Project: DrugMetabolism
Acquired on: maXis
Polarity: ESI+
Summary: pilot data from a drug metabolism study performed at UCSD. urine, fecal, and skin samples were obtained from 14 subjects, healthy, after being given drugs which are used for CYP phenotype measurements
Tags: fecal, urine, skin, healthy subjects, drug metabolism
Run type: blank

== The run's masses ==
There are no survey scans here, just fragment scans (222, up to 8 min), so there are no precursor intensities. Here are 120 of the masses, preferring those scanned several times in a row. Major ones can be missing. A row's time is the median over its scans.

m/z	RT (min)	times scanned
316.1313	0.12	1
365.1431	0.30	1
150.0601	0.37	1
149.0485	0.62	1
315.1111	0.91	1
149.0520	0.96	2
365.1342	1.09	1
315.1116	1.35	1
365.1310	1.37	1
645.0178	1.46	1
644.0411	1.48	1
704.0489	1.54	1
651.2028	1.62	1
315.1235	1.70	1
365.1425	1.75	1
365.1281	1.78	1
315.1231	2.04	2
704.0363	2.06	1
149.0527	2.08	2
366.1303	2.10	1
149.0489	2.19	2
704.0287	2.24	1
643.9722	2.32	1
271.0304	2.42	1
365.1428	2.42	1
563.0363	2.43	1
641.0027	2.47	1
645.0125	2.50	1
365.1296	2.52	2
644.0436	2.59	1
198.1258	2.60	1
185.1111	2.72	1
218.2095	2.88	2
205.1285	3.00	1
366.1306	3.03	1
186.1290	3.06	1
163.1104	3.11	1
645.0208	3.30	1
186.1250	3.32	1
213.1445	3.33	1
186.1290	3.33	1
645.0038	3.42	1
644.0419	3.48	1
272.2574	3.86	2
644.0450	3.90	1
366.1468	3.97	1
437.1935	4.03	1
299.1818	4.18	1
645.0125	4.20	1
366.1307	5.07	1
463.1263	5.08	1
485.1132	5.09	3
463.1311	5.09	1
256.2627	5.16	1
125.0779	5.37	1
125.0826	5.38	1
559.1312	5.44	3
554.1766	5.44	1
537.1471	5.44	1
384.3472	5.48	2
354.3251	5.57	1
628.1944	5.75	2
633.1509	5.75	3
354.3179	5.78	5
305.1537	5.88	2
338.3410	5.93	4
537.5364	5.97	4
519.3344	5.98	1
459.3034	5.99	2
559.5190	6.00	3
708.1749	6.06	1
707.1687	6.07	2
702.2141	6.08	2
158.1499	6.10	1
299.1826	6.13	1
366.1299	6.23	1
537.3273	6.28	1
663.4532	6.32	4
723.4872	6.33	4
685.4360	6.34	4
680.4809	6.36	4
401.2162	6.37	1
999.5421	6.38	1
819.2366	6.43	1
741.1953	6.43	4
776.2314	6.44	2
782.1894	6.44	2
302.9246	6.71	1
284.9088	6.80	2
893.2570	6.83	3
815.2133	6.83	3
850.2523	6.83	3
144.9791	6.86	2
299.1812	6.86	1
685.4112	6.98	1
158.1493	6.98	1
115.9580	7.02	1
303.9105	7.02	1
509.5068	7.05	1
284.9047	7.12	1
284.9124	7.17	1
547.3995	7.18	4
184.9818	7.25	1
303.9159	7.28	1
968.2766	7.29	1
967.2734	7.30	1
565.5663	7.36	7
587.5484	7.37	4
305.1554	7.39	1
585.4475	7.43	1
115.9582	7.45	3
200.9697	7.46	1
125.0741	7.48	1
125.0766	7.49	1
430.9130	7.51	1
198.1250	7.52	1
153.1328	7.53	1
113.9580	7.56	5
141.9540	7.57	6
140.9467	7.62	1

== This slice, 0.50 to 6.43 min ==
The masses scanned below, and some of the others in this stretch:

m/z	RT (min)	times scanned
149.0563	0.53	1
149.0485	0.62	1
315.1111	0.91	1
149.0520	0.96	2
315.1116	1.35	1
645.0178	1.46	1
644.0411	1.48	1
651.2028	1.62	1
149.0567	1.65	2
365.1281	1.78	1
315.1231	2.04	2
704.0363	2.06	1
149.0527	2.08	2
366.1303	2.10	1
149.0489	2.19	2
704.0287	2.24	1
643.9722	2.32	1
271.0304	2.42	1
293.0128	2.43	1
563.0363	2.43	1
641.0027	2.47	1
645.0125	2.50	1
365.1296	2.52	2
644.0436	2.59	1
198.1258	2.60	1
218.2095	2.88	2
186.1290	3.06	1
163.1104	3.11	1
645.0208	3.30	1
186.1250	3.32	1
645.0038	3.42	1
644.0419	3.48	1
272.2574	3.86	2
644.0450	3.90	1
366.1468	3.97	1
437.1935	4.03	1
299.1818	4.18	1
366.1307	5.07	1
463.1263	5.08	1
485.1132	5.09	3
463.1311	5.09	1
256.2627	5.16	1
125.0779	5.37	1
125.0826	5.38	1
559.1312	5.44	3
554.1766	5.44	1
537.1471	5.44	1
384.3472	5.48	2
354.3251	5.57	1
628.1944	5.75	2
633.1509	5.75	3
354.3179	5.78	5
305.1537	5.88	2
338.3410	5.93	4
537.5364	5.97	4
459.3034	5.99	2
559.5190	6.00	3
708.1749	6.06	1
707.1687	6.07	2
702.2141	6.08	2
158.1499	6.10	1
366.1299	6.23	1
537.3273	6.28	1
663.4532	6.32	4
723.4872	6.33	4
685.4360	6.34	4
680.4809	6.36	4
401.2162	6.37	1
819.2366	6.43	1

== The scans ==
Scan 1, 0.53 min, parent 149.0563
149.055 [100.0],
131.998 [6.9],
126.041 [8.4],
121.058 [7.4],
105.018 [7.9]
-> Best ion formula, uncertain: C7H10NaO2+. This scan alone may not settle the call.

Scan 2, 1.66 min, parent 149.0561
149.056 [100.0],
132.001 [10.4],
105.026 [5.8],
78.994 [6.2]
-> Best ion formula, uncertain: C7H10NaO2+. This scan alone may not settle the call.

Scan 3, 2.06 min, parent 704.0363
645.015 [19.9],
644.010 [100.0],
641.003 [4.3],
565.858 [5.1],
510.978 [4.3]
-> Precursor loses C2H4O2 to 644.010. Formula candidates: C28H18NO21+, score 0.18.

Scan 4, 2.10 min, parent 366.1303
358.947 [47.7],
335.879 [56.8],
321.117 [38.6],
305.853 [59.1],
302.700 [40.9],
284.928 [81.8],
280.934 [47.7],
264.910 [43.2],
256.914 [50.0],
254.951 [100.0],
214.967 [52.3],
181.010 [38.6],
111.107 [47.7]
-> Best ion formula, uncertain: C19H21NNaO5+. Another ion of the same compound would help confirm this.

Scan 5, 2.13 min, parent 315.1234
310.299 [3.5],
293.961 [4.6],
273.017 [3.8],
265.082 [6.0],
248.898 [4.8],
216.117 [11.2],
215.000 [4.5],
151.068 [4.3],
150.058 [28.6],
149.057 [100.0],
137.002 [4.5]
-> Best ion formula, uncertain: C18H19O5+. This scan alone may not settle the call. Much of the strong signal is not assigned to this ion.

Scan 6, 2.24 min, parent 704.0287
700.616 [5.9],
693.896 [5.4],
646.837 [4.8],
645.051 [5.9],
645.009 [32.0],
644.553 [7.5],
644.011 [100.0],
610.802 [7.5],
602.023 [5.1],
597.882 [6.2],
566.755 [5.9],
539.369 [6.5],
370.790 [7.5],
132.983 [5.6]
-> Formula candidates: C18H21ClF2N3O22+, score 0.99. Top candidate: [M+H]+ of C18H20ClF2N3O22.

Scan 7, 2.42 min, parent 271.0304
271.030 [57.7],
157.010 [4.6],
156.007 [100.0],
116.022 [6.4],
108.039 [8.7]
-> [M+H]+ of sulfamethizole (C9H10N4O2S2); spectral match. Cc1nnc(NS(=O)(=O)c2ccc(N)cc2)s1. Class: Benzene and substituted derivatives.

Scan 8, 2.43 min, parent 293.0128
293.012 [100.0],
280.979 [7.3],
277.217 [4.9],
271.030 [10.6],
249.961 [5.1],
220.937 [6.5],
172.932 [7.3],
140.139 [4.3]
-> Comes out with scan 7, and together they fit one molecule, C9H10N4O2S2, as [M+H]+ there and [M+Na]+ here. That would make the ion C9H10N4NaO2S2+.

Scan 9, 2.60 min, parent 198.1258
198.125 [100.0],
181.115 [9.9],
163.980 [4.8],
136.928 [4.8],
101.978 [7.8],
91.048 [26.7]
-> Composition C14H16N+; not identified further. This scan alone may not settle the call.

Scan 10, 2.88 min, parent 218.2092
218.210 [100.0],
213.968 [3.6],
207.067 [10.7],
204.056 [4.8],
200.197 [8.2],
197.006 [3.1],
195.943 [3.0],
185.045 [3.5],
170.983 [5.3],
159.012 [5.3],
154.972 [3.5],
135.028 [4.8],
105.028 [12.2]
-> Precursor loses H2O to 200.197. Best ion formula, uncertain: C12H28NO2+. This scan alone may not settle the call.

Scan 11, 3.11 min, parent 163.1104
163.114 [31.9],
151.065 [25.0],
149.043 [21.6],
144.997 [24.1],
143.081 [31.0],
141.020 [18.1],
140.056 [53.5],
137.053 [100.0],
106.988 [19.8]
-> Best ion formula, uncertain: C11H15O+. This scan alone may not settle the call. Much of the strong signal is not assigned to this ion.

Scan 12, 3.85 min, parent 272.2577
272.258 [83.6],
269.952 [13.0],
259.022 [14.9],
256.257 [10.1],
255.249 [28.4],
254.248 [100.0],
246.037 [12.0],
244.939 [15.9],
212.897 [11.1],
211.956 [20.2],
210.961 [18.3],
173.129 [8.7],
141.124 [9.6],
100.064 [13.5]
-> Precursor loses H2O to 254.248. Best ion formula, uncertain: C16H34NO2+.

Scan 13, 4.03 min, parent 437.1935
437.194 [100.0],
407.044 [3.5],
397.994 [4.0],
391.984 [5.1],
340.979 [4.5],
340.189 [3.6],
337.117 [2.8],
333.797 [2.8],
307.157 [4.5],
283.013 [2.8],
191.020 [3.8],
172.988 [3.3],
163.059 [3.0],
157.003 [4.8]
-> Best ion formula, uncertain: C24H30NaO6+. Another ion of the same compound would help confirm this.

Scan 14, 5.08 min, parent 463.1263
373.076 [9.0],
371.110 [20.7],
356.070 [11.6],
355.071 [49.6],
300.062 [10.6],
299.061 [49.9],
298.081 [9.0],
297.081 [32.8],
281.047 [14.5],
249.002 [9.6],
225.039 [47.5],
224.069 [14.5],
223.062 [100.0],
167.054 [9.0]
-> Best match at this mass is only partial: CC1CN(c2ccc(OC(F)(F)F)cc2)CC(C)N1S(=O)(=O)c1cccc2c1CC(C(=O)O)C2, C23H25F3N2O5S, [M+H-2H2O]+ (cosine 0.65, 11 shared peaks).

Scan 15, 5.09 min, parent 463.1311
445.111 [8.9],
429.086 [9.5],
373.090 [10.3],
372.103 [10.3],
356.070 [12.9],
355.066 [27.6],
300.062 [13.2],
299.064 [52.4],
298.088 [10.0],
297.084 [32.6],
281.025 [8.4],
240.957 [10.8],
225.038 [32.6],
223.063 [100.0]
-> Reads as siloxane background ion. Estimated probability 0.76.

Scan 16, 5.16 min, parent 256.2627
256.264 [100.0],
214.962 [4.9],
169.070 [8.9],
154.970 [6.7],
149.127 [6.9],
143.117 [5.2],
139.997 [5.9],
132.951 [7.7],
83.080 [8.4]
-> Best ion formula, uncertain: C16H34NO+. This scan alone may not settle the call.

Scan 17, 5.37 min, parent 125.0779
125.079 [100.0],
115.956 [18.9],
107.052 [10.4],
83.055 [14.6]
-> Reads as inorganic or metal-containing ion. This scan alone may not settle the call. Estimated probability 0.78.

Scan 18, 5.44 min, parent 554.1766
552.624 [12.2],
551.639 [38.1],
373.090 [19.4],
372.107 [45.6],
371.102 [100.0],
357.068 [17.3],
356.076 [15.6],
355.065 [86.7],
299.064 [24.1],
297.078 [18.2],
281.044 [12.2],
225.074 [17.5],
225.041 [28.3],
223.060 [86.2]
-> Reads as siloxane background ion. Estimated probability 0.95.

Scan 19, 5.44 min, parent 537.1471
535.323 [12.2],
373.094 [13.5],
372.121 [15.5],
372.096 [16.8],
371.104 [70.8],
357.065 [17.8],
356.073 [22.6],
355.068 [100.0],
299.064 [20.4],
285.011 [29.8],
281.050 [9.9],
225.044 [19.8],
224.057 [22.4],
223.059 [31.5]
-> Reads as siloxane background ion. Estimated probability 0.95.

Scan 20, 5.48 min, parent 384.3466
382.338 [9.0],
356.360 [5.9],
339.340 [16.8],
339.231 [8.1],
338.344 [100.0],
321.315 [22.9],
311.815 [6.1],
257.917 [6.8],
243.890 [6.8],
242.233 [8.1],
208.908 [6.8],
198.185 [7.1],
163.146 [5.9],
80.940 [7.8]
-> Assigned product ions: 321.315 C22H41O+, 198.185 C12H24NO+. Best ion formula, uncertain: C23H46NO3+.

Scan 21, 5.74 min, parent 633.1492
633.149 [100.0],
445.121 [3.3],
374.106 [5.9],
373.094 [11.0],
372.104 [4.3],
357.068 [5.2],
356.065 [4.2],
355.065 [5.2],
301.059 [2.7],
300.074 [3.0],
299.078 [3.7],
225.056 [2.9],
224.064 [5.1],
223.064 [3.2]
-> Formula candidates: C35H25N2O10+, score 0.19.

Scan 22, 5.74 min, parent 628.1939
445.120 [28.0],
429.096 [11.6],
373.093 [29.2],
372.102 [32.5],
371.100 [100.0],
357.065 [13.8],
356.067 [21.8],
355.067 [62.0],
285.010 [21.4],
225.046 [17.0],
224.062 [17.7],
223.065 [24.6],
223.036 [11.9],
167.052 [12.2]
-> Reads as siloxane background ion. Estimated probability 0.95.

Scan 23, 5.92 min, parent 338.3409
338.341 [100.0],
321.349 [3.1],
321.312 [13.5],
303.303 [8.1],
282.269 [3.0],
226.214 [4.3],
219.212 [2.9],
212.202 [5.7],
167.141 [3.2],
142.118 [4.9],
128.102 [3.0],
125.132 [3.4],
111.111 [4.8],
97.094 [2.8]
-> Precursor loses NH3 to 321.312, H2O + NH3 to 303.303. Assigned product ions: 321.312 C22H41O+, 303.303 C22H39+. Tentatively the lipid FA 22:1 amide (C22H43NO, [M+H]+).

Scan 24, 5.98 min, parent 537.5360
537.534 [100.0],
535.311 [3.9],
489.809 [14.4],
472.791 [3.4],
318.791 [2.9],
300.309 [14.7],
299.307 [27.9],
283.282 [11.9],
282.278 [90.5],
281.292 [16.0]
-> [M+H]+ of C34H68N2O2; a weak lead is N-[2-(hexadecanoylamino)ethyl]hexadecanamide, CCCCCCCCCCCCCCCC(=O)NCCNC(=O)CCCCCCCCCCCCCCC or something close to it. Estimated probability 0.63. Class: Fatty Acyls. This scan alone may not settle the call.

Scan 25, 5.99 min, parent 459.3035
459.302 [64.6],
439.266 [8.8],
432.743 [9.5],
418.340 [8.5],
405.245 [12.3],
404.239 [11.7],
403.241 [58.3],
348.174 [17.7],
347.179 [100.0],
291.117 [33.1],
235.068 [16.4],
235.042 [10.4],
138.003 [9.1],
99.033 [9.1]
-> Precursor loses C4H8 to 403.241. Likely formula C28H43O3P ([M+H]+, ion C28H44O3P+). Estimated probability 0.89. Class: Benzene and substituted derivatives. This scan alone may not settle the call.
Chance of each structure for C28H43O3P [M+H]+:
bis(2,4-ditert-butylphenyl) hydrogen phosphite, CC(C)(C)c1ccc(OP(O)Oc2ccc(C(C)(C)C)cc2C(C)(C)C)c(C(C)(C)C)c1: 0.48
bis(2,6-ditert-butylphenyl) hydrogen phosphite, CC(C)(C)c1cccc(C(C)(C)C)c1OP(O)Oc1c(C(C)(C)C)cccc1C(C)(C)C: 0.03
something else: 0.49

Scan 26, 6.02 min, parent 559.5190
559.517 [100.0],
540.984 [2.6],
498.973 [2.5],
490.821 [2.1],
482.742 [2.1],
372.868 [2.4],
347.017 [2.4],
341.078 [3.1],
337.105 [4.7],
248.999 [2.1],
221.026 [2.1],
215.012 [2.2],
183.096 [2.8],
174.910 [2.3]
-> Elutes with scan 24, and together they fit one molecule, C34H68N2O2, as [M+H]+ there and [M+Na]+ here. So this ion is probably C34H68N2NaO2+.

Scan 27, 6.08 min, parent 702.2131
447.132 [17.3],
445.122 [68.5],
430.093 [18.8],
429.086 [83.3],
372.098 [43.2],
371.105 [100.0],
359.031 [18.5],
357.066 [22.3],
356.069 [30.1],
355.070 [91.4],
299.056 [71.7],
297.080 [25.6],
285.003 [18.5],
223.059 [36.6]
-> Reads as siloxane background ion. Estimated probability 0.95.

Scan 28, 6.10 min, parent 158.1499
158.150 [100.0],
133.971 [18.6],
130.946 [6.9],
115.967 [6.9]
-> Reads as inorganic or metal-containing ion. This scan alone may not settle the call. Estimated probability 0.76.

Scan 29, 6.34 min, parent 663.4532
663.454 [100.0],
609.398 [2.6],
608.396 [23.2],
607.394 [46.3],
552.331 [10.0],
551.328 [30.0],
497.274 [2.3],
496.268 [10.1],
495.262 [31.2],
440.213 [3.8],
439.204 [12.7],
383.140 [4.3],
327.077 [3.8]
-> Assigned ions: 607.394 C38H56O4P+, 551.328 C34H48O4P+, 497.274 C30H42O4P+, 439.204 C26H32O4P+, 383.140 C22H24O4P+. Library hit: Tris(2,4-di-tert-butylphenyl)phosphate; C42H63O4P; [M+H]+; CC(C)(C)c1ccc(OP(=O)(Oc2ccc(C(C)(C)C)cc2C(C)(C)C)Oc2ccc(C(C)(C)C)cc2C(C)(C)C)c(C(C)(C)C)c1. Belongs to Organic acids and derivatives > Organic phosphoric acids and derivatives.

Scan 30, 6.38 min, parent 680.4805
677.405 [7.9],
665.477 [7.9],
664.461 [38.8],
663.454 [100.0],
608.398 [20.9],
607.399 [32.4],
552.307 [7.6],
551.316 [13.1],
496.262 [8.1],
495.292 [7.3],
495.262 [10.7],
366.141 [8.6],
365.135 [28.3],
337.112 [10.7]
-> Comes out with scan 29, and together they fit one molecule, C42H63O4P, as [M+H]+ there and [M+NH4]+ here. Precursor loses NH3 to 663.454. [M+NH4]+ of C42H63O4P, probably Tris(2,4-di-tert-butylphenyl)phosphate, CC(C)(C)c1ccc(OP(=O)(Oc2ccc(C(C)(C)C)cc2C(C)(C)C)Oc2ccc(C(C)(C)C)cc2C(C)(C)C)c(C(C)(C)C)c1. Estimated probability 0.73. Class: Organic phosphoric acids and derivatives. This scan alone may not settle the call.
Chance of each structure for C42H63O4P [M+NH4]+:
Tris(2,4-di-tert-butylphenyl)phosphate, CC(C)(C)c1ccc(OP(=O)(Oc2ccc(C(C)(C)C)cc2C(C)(C)C)Oc2ccc(C(C)(C)C)cc2C(C)(C)C)c(C(C)(C)C)c1: 0.73
something else: 0.27

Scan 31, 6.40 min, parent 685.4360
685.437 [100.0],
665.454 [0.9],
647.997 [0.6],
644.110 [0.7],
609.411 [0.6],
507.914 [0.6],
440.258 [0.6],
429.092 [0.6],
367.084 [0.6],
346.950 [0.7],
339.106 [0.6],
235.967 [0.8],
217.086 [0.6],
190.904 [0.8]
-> Appears at about the same time as scan 29, and together they fit one molecule, C42H63O4P, as [M+H]+ there and [M+Na]+ here. So this ion is probably C42H63NaO4P+.

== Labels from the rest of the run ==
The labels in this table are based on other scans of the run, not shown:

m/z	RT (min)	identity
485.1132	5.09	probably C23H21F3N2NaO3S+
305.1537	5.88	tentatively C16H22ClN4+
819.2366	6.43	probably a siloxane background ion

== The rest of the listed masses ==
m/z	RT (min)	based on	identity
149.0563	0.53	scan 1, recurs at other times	tentatively C7H10NaO2+ (perhaps background, or a peak's tail)
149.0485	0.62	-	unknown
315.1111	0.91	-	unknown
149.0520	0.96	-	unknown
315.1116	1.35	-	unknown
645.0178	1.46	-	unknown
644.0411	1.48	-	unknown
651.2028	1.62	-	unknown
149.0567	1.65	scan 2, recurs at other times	tentatively C7H10NaO2+ (perhaps background, or a peak's tail)
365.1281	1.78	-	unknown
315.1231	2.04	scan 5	tentatively C18H19O5+ (the spectrum may be mixed)
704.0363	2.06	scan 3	unknown
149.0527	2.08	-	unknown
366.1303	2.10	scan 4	tentatively C19H21NNaO5+
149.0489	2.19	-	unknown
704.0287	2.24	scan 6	unknown
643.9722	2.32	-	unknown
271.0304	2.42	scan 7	putatively sulfamethizole, C9H10N4O2S2 [M+H]+, often an added standard
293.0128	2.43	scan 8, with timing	probably [M+Na]+ of the molecule that gives 271.0304 (putatively sulfamethizole), often an added standard
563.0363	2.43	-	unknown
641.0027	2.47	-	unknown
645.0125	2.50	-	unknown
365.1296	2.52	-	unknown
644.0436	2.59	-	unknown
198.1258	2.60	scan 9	probably C14H16N+
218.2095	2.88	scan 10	tentatively C12H28NO2+
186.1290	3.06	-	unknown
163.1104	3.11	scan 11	tentatively C11H15O+ (the spectrum may be mixed)
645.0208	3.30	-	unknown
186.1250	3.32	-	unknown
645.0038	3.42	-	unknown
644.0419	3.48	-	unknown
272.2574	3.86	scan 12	tentatively C16H34NO2+
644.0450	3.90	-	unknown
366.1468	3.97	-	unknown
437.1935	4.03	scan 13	tentatively C24H30NaO6+
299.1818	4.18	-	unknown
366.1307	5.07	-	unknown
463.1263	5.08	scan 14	unknown
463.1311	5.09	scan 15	probably a siloxane background ion
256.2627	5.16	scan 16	tentatively C16H34NO+
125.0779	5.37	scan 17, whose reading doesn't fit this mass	unknown
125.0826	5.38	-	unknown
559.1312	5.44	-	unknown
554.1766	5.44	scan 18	probably a siloxane background ion
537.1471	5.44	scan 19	probably a siloxane background ion
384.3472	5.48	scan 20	tentatively C23H46NO3+
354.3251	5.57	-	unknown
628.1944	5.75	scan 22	probably a siloxane background ion
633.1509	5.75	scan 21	unknown
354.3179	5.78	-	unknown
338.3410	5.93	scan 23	tentatively FA 22:1 amide, C22H43NO [M+H]+, usually a lab contaminant
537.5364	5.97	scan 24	tentatively N-[2-(hexadecanoylamino)ethyl]hexadecanamide or an isomer, C34H68N2O2 [M+H]+, usually a lab contaminant
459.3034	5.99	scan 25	probably C28H43O3P [M+H]+
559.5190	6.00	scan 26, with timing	probably [M+Na]+ of the molecule that gives 537.5364 (tentatively N-[2-(hexadecanoylamino)ethyl]hexadecanamide or an isomer), usually a lab contaminant
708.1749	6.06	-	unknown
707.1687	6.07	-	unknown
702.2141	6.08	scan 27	probably a siloxane background ion
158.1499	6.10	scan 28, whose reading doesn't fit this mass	unknown
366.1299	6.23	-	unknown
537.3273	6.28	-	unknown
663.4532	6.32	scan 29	putatively Tris(2,4-di-tert-butylphenyl)phosphate, C42H63O4P [M+H]+, usually a lab contaminant
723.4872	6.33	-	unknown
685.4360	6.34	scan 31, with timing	probably [M+Na]+ of the molecule that gives 663.4532 (putatively Tris(2,4-di-tert-butylphenyl)phosphate), usually a lab contaminant
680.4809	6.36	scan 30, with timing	probably [M+NH4]+ of the molecule that gives 663.4532 (putatively Tris(2,4-di-tert-butylphenyl)phosphate), usually a lab contaminant
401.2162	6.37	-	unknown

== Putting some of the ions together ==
- At 2.42 min, 2 masses probably come from one molecule, putatively sulfamethizole (C9H10N4O2S2), often an added standard: 271.0304 [M+H]+ and 293.0128 [M+Na]+.
- At 5.97 min, 2 masses probably come from one molecule, tentatively N-[2-(hexadecanoylamino)ethyl]hexadecanamide or an isomer (C34H68N2O2), usually a lab contaminant: 537.5364 [M+H]+ and 559.5190 [M+Na]+.
- At 6.32 min, 3 masses probably come from one molecule, putatively Tris(2,4-di-tert-butylphenyl)phosphate (C42H63O4P), usually a lab contaminant: 663.4532 [M+H]+, 685.4360 [M+Na]+ and 680.4809 [M+NH4]+.